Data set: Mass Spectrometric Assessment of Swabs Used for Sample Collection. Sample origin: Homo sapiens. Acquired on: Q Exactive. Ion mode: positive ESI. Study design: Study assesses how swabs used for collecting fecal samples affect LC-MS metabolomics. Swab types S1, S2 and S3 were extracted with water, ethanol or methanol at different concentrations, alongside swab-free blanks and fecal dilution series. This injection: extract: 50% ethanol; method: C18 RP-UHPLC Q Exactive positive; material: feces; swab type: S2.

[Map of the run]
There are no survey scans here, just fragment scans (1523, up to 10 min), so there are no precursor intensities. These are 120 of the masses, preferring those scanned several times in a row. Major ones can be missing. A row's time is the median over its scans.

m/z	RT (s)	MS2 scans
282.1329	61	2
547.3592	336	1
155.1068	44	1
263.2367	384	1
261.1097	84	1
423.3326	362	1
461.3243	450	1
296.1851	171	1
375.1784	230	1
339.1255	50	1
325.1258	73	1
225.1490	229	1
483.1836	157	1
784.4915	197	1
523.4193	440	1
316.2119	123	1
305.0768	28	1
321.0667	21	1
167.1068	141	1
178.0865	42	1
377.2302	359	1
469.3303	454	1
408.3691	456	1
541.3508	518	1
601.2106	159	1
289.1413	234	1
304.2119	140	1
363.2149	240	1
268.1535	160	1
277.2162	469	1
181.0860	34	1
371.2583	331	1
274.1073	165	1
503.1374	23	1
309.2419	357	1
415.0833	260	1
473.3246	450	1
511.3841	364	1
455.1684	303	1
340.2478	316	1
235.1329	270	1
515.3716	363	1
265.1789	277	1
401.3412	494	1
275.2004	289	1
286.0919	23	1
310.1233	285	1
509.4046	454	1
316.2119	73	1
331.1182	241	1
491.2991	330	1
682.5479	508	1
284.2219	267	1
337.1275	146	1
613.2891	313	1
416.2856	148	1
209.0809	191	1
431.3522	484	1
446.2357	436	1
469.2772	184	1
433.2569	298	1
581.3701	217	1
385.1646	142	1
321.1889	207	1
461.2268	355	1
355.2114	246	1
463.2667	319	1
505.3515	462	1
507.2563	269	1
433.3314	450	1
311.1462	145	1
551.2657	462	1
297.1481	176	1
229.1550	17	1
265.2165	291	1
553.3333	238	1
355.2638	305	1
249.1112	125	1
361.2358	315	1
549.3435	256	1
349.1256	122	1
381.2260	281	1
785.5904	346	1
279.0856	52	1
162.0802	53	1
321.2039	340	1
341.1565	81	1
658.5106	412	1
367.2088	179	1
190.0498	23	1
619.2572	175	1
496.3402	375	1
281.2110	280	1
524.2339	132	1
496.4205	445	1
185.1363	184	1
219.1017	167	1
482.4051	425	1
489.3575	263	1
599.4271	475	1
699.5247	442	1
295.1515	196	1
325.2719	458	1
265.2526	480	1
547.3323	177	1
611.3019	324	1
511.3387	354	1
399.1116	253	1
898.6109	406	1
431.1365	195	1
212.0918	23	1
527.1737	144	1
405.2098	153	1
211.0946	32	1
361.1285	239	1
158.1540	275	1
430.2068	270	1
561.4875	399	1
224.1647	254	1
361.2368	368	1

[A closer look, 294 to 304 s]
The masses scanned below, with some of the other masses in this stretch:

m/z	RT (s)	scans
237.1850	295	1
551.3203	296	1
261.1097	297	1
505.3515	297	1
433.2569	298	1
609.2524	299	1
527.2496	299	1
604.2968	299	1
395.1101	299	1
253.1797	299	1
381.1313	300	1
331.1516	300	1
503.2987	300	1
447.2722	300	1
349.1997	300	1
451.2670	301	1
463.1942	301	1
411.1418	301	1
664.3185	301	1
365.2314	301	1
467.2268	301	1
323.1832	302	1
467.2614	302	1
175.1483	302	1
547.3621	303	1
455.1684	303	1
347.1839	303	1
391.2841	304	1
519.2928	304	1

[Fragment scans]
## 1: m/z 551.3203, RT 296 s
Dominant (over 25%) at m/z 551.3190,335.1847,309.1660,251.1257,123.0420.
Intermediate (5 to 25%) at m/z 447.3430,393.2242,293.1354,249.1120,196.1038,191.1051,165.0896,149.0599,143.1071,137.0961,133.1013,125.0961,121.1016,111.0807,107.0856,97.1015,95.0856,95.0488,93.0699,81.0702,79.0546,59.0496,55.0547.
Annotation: Fragments with one fitting formula: 143.1071 C8H15O2+, 137.0961 C9H13O+, 133.1013 C10H13+, 125.0961 C8H13O+, 121.1016 C9H13+, 111.0807 C7H11O+, 107.0856 C8H11+, 97.1015 C7H13+, 95.0856 C7H11+, 93.0699 C7H9+, 81.0702 C6H9+, 79.0546 C6H7+, 59.0496 C3H7O+, 55.0547 C4H7+.

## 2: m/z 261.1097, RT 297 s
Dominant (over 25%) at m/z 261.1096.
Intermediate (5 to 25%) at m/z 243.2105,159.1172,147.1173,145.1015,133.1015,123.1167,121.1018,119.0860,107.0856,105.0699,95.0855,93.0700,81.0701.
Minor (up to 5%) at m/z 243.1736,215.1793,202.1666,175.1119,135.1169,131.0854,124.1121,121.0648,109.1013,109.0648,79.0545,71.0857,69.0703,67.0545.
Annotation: Ion formula probably C13H18NaO4+.
Peaks: 261.1096 precursor | 175.1119 C12H15O+ (CH3NaO3 lost) | 159.1172 C12H15+ | 147.1173 C11H15+ | 145.1015 C11H13+ | 135.1169 C10H15+ | 133.1015 C10H13+ | 131.0854 C10H11+ | 123.1167 C9H15+ | 121.1018 C9H13+ | 121.0648 C8H9O+ | 119.0860 C9H11+ | 109.1013 C8H13+ | 109.0648 C7H9O+ | 107.0856 C8H11+ | 105.0699 C8H9+ | 95.0855 C7H11+ | 93.0700 C7H9+ | 81.0701 C6H9+ | 79.0545 C6H7+ | 71.0857 C5H11+ | 69.0703 C5H9+ | 67.0545 C5H7+

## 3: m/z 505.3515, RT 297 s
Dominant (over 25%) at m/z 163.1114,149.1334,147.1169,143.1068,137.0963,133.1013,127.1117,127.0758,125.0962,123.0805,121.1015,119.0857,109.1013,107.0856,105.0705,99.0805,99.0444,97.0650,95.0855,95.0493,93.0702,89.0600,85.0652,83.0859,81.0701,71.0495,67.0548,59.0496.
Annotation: C30H49O6+; most likely C30H48O6 as [M+H]+. No structure assigned. A better scan would help confirm this.
Peaks: 163.1114 C11H15O+ | 149.1334 C11H17+ | 147.1169 C11H15+ | 143.1068 C8H15O2+ | 137.0963 C9H13O+ | 133.1013 C10H13+ | 127.1117 C8H15O+ | 127.0758 C7H11O2+ | 125.0962 C8H13O+ | 123.0805 C8H11O+ | 121.1015 C9H13+ | 119.0857 C9H11+ | 109.1013 C8H13+ | 107.0856 C8H11+ | 105.0705 C8H9+ | 99.0805 C6H11O+ | 99.0444 C5H7O2+ | 97.0650 C6H9O+ | 95.0855 C7H11+ | 95.0493 C6H7O+ | 93.0702 C7H9+ | 85.0652 C5H9O+ | 83.0859 C6H11+ | 81.0701 C6H9+ | 71.0495 C4H7O+ | 67.0548 C5H7+ | 59.0496 C3H7O+

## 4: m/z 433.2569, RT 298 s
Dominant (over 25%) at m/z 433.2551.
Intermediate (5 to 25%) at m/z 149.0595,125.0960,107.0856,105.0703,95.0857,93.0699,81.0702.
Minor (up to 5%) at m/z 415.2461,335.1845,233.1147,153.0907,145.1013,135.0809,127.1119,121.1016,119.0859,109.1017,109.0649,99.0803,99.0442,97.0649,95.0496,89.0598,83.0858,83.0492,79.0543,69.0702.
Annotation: Neutral losses: H2O to 415.2461. Candidate ion formulas, none certain: C25H37O6+, score 0.69; C23H38NaO6+, score 0.08. Under C25H37O6+: fragment formulas: 335.1845 C19H27O5+, 153.0907 C9H13O2+, 149.0595 C9H9O2+, 145.1013 C11H13+, 135.0809 C9H11O+, 127.1119 C8H15O+, 125.0960 C8H13O+, 121.1016 C9H13+, 119.0859 C9H11+, 109.1017 C8H13+, 109.0649 C7H9O+, 107.0856 C8H11+, 105.0703 C8H9+, 99.0803 C6H11O+, 99.0442 C5H7O2+, 97.0649 C6H9O+, 95.0857 C7H11+, 95.0496 C6H7O+, 93.0699 C7H9+, 83.0858 C6H11+, 83.0492 C5H7O+, 81.0702 C6H9+, 79.0543 C6H7+, 69.0702 C5H9+. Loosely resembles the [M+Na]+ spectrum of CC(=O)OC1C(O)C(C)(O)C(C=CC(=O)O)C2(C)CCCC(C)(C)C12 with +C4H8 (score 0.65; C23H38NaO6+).

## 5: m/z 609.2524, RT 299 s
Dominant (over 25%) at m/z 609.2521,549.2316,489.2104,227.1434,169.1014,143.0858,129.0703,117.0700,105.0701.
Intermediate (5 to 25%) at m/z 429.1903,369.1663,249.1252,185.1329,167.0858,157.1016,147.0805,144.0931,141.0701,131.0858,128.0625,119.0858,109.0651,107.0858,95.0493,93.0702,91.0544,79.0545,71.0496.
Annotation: C28H42NaO13+; most likely C28H42O13 as [M+Na]+. No structure assigned.
Peaks: 609.2521 precursor | 549.2316 C26H38NaO11+ (C2H4O2 lost) | 489.2104 C24H34NaO9+ | 429.1903 C22H30NaO7+ | 249.1252 C16H18NaO+ | 227.1434 C16H19O+ | 185.1329 C14H17+ | 169.1014 C13H13+ | 167.0858 C13H11+ | 157.1016 C12H13+ | 147.0805 C10H11O+ | 144.0931 C11H12+• | 143.0858 C11H11+ | 141.0701 C11H9+ | 131.0858 C10H11+ | 129.0703 C10H9+ | 128.0625 C10H8+• | 119.0858 C9H11+ | 117.0700 C9H9+ | 109.0651 C7H9O+ | 107.0858 C8H11+ | 105.0701 C8H9+ | 95.0493 C6H7O+ | 93.0702 C7H9+ | 91.0544 C7H7+ | 79.0545 C6H7+ | 71.0496 C4H7O+

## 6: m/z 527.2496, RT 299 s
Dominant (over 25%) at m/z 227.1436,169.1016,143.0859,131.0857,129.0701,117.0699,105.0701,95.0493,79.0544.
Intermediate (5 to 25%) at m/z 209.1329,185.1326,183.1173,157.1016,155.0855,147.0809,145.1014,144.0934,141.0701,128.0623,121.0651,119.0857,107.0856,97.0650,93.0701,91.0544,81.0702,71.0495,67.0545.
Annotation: C26H39O11+; most likely C26H38O11 as [M+H]+. No structure assigned.
Peaks: 227.1436 C16H19O+ | 209.1329 C16H17+ | 185.1326 C14H17+ | 183.1173 C14H15+ | 169.1016 C13H13+ | 157.1016 C12H13+ | 155.0855 C12H11+ | 147.0809 C10H11O+ | 145.1014 C11H13+ | 144.0934 C11H12+• | 143.0859 C11H11+ | 141.0701 C11H9+ | 131.0857 C10H11+ | 129.0701 C10H9+ | 128.0623 C10H8+• | 121.0651 C8H9O+ | 119.0857 C9H11+ | 117.0699 C9H9+ | 107.0856 C8H11+ | 105.0701 C8H9+ | 97.0650 C6H9O+ | 95.0493 C6H7O+ | 93.0701 C7H9+ | 91.0544 C7H7+ | 81.0702 C6H9+ | 79.0544 C6H7+ | 71.0495 C4H7O+ | 67.0545 C5H7+

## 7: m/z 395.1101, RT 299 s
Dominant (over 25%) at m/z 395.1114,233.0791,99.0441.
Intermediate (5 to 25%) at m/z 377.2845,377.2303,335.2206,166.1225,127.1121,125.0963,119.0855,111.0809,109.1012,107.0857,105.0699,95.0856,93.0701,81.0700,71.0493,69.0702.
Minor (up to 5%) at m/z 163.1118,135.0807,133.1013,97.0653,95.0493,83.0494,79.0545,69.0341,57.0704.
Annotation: [M+Na]+ of C20H20O7; probably COc1cc(C(=O)C2(C)OC2(C)C(=O)c2ccc(O)c(OC)c2)ccc1O or a near isomer.
Peaks: 395.1114 precursor | 233.0791 C11H14NaO4+ | 163.1118 C11H15O+ | 135.0807 C9H11O+ | 133.1013 C10H13+ | 127.1121 C8H15O+ | 125.0963 C8H13O+ | 119.0855 C9H11+ | 111.0809 C7H11O+ | 109.1012 C8H13+ | 107.0857 C8H11+ | 105.0699 C8H9+ | 99.0441 C5H7O2+ | 97.0653 C6H9O+ | 95.0856 C7H11+ | 95.0493 C6H7O+ | 93.0701 C7H9+ | 83.0494 C5H7O+ | 81.0700 C6H9+ | 79.0545 C6H7+ | 71.0493 C4H7O+ | 69.0702 C5H9+ | 69.0341 C4H5O+ | 57.0704 C4H9+
Ranked candidates for C20H20O7 [M+Na]+: COc1cc(C(=O)C2(C)OC2(C)C(=O)c2ccc(O)c(OC)c2)ccc1O 0.19 | other 0.81

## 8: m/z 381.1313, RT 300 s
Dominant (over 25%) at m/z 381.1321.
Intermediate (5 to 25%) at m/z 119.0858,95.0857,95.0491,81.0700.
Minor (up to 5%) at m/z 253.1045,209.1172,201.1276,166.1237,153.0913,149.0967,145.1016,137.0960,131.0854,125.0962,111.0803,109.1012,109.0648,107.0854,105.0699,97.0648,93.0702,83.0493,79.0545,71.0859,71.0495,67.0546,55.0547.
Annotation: Fragments with one fitting formula: 149.0967 C10H13O+, 145.1016 C11H13+, 137.0960 C9H13O+, 131.0854 C10H11+, 125.0962 C8H13O+, 119.0858 C9H11+, 111.0803 C7H11O+, 109.1012 C8H13+, 109.0648 C7H9O+, 107.0854 C8H11+, 105.0699 C8H9+, 97.0648 C6H9O+, 95.0857 C7H11+, 95.0491 C6H7O+, 93.0702 C7H9+, 83.0493 C5H7O+, 81.0700 C6H9+, 79.0545 C6H7+, 71.0859 C5H11+, 71.0495 C4H7O+, 67.0546 C5H7+, 55.0547 C4H7+.

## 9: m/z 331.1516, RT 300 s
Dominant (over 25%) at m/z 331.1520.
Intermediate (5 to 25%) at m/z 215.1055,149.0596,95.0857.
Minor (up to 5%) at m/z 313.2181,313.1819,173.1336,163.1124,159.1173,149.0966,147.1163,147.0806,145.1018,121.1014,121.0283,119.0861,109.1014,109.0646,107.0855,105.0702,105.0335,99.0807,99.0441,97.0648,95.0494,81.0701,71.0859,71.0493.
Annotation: Ion formula probably C17H24NaO5+.
Peaks: 331.1520 precursor | 215.1055 C12H16NaO2+ | 173.1336 C13H17+ | 163.1124 C11H15O+ | 159.1173 C12H15+ | 149.0966 C10H13O+ | 149.0596 C9H9O2+ | 147.1163 C11H15+ | 147.0806 C10H11O+ | 145.1018 C11H13+ | 121.1014 C9H13+ | 121.0283 C7H5O2+ | 119.0861 C9H11+ | 109.1014 C8H13+ | 109.0646 C7H9O+ | 107.0855 C8H11+ | 105.0702 C8H9+ | 105.0335 C7H5O+ | 99.0807 C6H11O+ | 99.0441 C5H7O2+ | 97.0648 C6H9O+ | 95.0857 C7H11+ | 95.0494 C6H7O+ | 81.0701 C6H9+ | 71.0859 C5H11+ | 71.0493 C4H7O+

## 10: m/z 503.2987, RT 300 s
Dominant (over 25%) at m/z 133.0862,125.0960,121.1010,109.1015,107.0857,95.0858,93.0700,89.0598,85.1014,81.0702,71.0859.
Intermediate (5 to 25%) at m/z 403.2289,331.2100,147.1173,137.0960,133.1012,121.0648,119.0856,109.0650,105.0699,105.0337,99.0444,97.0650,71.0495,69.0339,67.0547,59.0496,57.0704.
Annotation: Fragments with one fitting formula: 147.1173 C11H15+, 137.0960 C9H13O+, 133.1012 C10H13+, 133.0862 C6H13O3+, 125.0960 C8H13O+, 121.1010 C9H13+, 121.0648 C8H9O+, 119.0856 C9H11+, 109.1015 C8H13+, 109.0650 C7H9O+, 107.0857 C8H11+, 105.0699 C8H9+, 99.0444 C5H7O2+, 97.0650 C6H9O+, 95.0858 C7H11+, 93.0700 C7H9+, 89.0598 C4H9O2+, 85.1014 C6H13+, 81.0702 C6H9+, 71.0859 C5H11+, 71.0495 C4H7O+, 69.0339 C4H5O+, 67.0547 C5H7+, 59.0496 C3H7O+, 57.0704 C4H9+. Commonly read as 133.0862 (polyethylene glycol unit), 89.0598 (polyethylene glycol unit), though other structures fit. Candidate ion formulas, none certain: C29H43O7+, score 0.25.

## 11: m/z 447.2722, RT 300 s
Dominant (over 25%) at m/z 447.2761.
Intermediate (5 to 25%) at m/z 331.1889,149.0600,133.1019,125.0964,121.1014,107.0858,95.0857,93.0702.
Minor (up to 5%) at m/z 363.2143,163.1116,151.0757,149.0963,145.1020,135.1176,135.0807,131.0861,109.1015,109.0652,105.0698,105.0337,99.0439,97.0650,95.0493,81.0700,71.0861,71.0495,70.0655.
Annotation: Fragments with one fitting formula: 149.0963 C10H13O+, 145.1020 C11H13+, 135.1176 C10H15+, 135.0807 C9H11O+, 133.1019 C10H13+, 131.0861 C10H11+, 125.0964 C8H13O+, 121.1014 C9H13+, 109.1015 C8H13+, 109.0652 C7H9O+, 107.0858 C8H11+, 105.0698 C8H9+, 99.0439 C5H7O2+, 97.0650 C6H9O+, 95.0857 C7H11+, 95.0493 C6H7O+, 93.0702 C7H9+, 81.0700 C6H9+, 71.0861 C5H11+, 71.0495 C4H7O+, 70.0655 C4H8N+. Commonly read as 70.0655 (proline immonium), though other structures fit.

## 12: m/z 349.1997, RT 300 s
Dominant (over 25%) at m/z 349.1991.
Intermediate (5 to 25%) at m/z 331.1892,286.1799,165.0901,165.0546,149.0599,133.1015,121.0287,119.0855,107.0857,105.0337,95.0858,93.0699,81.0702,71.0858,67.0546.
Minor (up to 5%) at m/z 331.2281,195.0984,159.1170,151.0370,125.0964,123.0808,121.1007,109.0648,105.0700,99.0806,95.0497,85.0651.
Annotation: Neutral losses: H2O to 331.1892. Fragments with one fitting formula: 159.1170 C12H15+, 133.1015 C10H13+, 125.0964 C8H13O+, 123.0808 C8H11O+, 119.0855 C9H11+, 109.0648 C7H9O+, 107.0857 C8H11+, 105.0700 C8H9+, 99.0806 C6H11O+, 95.0858 C7H11+, 95.0497 C6H7O+, 93.0699 C7H9+, 85.0651 C5H9O+, 81.0702 C6H9+, 71.0858 C5H11+, 67.0546 C5H7+. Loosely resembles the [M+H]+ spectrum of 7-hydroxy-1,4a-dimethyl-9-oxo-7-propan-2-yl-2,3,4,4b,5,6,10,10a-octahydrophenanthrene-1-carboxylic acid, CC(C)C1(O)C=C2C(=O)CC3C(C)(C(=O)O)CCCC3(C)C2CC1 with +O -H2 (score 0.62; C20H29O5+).

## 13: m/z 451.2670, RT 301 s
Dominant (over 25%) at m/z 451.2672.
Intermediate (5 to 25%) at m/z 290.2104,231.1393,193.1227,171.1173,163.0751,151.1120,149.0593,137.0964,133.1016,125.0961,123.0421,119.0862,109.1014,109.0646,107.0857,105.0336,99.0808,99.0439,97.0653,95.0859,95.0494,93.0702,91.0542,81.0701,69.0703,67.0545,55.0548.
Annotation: Fragments with one fitting formula: 171.1173 C13H15+, 151.1120 C10H15O+, 137.0964 C9H13O+, 133.1016 C10H13+, 125.0961 C8H13O+, 119.0862 C9H11+, 109.1014 C8H13+, 109.0646 C7H9O+, 107.0857 C8H11+, 99.0808 C6H11O+, 99.0439 C5H7O2+, 97.0653 C6H9O+, 95.0859 C7H11+, 95.0494 C6H7O+, 93.0702 C7H9+, 91.0542 C7H7+, 81.0701 C6H9+, 69.0703 C5H9+, 67.0545 C5H7+, 55.0548 C4H7+. Commonly read as 91.0542 (benzyl or tropylium), though other structures fit.

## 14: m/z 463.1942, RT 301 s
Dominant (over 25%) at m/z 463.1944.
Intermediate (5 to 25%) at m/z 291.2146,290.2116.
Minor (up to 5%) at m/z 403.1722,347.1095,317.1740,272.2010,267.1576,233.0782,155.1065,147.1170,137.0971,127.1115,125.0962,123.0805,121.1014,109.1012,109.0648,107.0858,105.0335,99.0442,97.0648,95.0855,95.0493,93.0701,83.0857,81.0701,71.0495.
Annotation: Ion formula probably C22H32NaO9+. A better scan would help confirm this.

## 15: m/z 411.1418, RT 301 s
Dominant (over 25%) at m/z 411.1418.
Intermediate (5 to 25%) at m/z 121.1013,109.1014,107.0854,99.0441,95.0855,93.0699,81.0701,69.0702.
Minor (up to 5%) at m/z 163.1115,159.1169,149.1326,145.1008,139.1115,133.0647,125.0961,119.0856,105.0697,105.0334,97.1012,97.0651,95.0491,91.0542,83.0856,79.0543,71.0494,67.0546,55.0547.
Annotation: Candidate ion formulas, none certain: C16H28O10P+, score 0.51; C21H24NaO7+, score 0.20. The first would be C16H27O10P as [M+H]+. Under C16H28O10P+: fragments: 163.1115 C11H15O+, 159.1169 C12H15+, 149.1326 C11H17+, 145.1008 C11H13+, 139.1115 C9H15O+, 133.0647 C9H9O+, 125.0961 C8H13O+, 121.1013 C9H13+, 119.0856 C9H11+, 109.1014 C8H13+, 107.0854 C8H11+, 105.0697 C8H9+, 105.0334 C7H5O+, 99.0441 C5H7O2+, 97.1012 C7H13+, 97.0651 C6H9O+, 95.0855 C7H11+, 95.0491 C6H7O+, 93.0699 C7H9+, 91.0542 C7H7+, 83.0856 C6H11+, 81.0701 C6H9+, 79.0543 C6H7+, 71.0494 C4H7O+, 69.0702 C5H9+, 67.0546 C5H7+, 55.0547 C4H7+. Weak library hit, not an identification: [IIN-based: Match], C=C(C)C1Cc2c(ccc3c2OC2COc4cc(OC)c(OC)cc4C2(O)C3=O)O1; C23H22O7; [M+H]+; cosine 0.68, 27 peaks.

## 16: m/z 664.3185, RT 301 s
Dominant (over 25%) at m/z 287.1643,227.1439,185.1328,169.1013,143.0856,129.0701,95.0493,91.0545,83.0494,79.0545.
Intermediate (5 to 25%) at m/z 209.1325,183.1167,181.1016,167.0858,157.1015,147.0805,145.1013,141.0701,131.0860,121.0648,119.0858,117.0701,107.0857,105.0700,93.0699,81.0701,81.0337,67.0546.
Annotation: C30H50NO15+; most likely C30H46O15 as [M+NH4]+. No structure assigned.
Peaks: 287.1643 C18H23O3+ | 227.1439 C16H19O+ | 209.1325 C16H17+ | 185.1328 C14H17+ | 183.1167 C14H15+ | 181.1016 C14H13+ | 169.1013 C13H13+ | 167.0858 C13H11+ | 157.1015 C12H13+ | 147.0805 C10H11O+ | 145.1013 C11H13+ | 143.0856 C11H11+ | 141.0701 C11H9+ | 131.0860 C10H11+ | 129.0701 C10H9+ | 121.0648 C8H9O+ | 119.0858 C9H11+ | 117.0701 C9H9+ | 107.0857 C8H11+ | 105.0700 C8H9+ | 95.0493 C6H7O+ | 93.0699 C7H9+ | 91.0545 C7H7+ | 83.0494 C5H7O+ | 81.0701 C6H9+ | 81.0337 C5H5O+ | 79.0545 C6H7+ | 67.0546 C5H7+

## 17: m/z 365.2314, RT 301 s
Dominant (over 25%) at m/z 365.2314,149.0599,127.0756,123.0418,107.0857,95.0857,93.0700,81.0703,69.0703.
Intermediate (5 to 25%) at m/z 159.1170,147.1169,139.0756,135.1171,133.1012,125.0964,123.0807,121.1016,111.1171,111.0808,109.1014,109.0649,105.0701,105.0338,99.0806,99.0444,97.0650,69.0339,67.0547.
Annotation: Fragments with one fitting formula: 159.1170 C12H15+, 147.1169 C11H15+, 135.1171 C10H15+, 133.1012 C10H13+, 127.0756 C7H11O2+, 125.0964 C8H13O+, 123.0807 C8H11O+, 121.1016 C9H13+, 111.1171 C8H15+, 111.0808 C7H11O+, 109.1014 C8H13+, 109.0649 C7H9O+, 107.0857 C8H11+, 105.0701 C8H9+, 99.0806 C6H11O+, 99.0444 C5H7O2+, 97.0650 C6H9O+, 95.0857 C7H11+, 93.0700 C7H9+, 81.0703 C6H9+, 69.0703 C5H9+, 69.0339 C4H5O+, 67.0547 C5H7+.

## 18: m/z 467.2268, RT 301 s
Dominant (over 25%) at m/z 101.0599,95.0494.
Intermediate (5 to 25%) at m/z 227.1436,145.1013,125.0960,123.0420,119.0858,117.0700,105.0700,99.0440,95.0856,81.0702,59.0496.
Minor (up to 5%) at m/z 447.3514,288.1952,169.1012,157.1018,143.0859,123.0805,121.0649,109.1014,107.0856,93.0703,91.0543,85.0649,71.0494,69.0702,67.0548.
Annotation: C24H35O9+; most likely C24H34O9 as [M+H]+. No structure assigned.
Peaks: 227.1436 C16H19O+ | 169.1012 C13H13+ | 157.1018 C12H13+ | 145.1013 C11H13+ | 143.0859 C11H11+ | 125.0960 C8H13O+ | 123.0805 C8H11O+ | 121.0649 C8H9O+ | 119.0858 C9H11+ | 117.0700 C9H9+ | 109.1014 C8H13+ | 107.0856 C8H11+ | 105.0700 C8H9+ | 101.0599 C5H9O2+ | 99.0440 C5H7O2+ | 95.0856 C7H11+ | 95.0494 C6H7O+ | 93.0703 C7H9+ | 91.0543 C7H7+ | 85.0649 C5H9O+ | 81.0702 C6H9+ | 71.0494 C4H7O+ | 69.0702 C5H9+ | 67.0548 C5H7+ | 59.0496 C3H7O+

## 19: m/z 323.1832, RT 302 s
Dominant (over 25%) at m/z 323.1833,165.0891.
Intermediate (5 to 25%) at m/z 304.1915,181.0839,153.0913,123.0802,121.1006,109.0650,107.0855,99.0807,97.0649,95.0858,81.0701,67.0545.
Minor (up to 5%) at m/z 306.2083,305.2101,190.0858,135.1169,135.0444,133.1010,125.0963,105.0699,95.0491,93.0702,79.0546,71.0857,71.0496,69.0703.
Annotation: Fragments with one fitting formula: 135.1169 C10H15+, 133.1010 C10H13+, 125.0963 C8H13O+, 109.0650 C7H9O+, 107.0855 C8H11+, 105.0699 C8H9+, 99.0807 C6H11O+, 97.0649 C6H9O+, 95.0858 C7H11+, 95.0491 C6H7O+, 93.0702 C7H9+, 81.0701 C6H9+, 79.0546 C6H7+, 71.0857 C5H11+, 71.0496 C4H7O+, 69.0703 C5H9+, 67.0545 C5H7+. Candidate ion formulas, none certain: C16H28NaO5+, score 0.09.

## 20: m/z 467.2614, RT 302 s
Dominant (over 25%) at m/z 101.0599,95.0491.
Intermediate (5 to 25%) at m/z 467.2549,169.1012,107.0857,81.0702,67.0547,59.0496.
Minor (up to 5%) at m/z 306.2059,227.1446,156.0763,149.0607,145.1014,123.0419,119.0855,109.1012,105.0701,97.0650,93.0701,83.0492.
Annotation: Ion formula probably C23H40NaO8+. This ion alone may not settle the call.
Peaks: 169.1012 C13H13+ | 149.0607 C9H9O2+ | 145.1014 C11H13+ | 123.0419 C5H8NaO2+ | 119.0855 C9H11+ | 109.1012 C8H13+ | 107.0857 C8H11+ | 105.0701 C8H9+ | 101.0599 C5H9O2+ | 97.0650 C6H9O+ | 95.0491 C6H7O+ | 93.0701 C7H9+ | 83.0492 C5H7O+ | 81.0702 C6H9+ | 67.0547 C5H7+ | 59.0496 C3H7O+

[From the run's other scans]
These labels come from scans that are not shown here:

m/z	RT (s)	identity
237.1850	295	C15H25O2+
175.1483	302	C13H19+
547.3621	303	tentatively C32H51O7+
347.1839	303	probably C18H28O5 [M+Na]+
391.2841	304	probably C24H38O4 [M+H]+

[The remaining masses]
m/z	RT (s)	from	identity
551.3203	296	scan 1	unknown
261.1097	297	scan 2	tentatively C13H18NaO4+
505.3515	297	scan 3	probably C30H48O6 [M+H]+
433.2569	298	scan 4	unknown
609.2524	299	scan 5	probably C28H42O13 [M+Na]+
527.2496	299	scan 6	probably C26H38O11 [M+H]+
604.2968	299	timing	probably [M+NH4]+ of the molecule that gives 609.2524 (C28H42O13)
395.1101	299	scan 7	likely COc1cc(C(=O)C2(C)OC2(C)C(=O)c2ccc(O)c(OC)c2)ccc1O or an isomer, C20H20O7 [M+Na]+
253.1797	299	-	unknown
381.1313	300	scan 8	unknown
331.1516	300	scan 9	tentatively C17H24NaO5+
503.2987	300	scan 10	unknown
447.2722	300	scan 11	unknown
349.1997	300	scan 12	unknown
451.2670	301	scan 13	unknown
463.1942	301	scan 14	tentatively C22H32NaO9+
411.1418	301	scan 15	unknown
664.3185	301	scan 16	probably C30H46O15 [M+NH4]+
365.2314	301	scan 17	unknown
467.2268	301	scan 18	probably C24H34O9 [M+H]+
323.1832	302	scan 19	unknown
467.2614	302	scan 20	tentatively C23H40NaO8+
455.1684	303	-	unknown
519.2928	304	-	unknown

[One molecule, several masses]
- At 299 s, 2 masses probably come from one molecule, C28H42O13: 609.2524 [M+Na]+ and 604.2968 [M+NH4]+.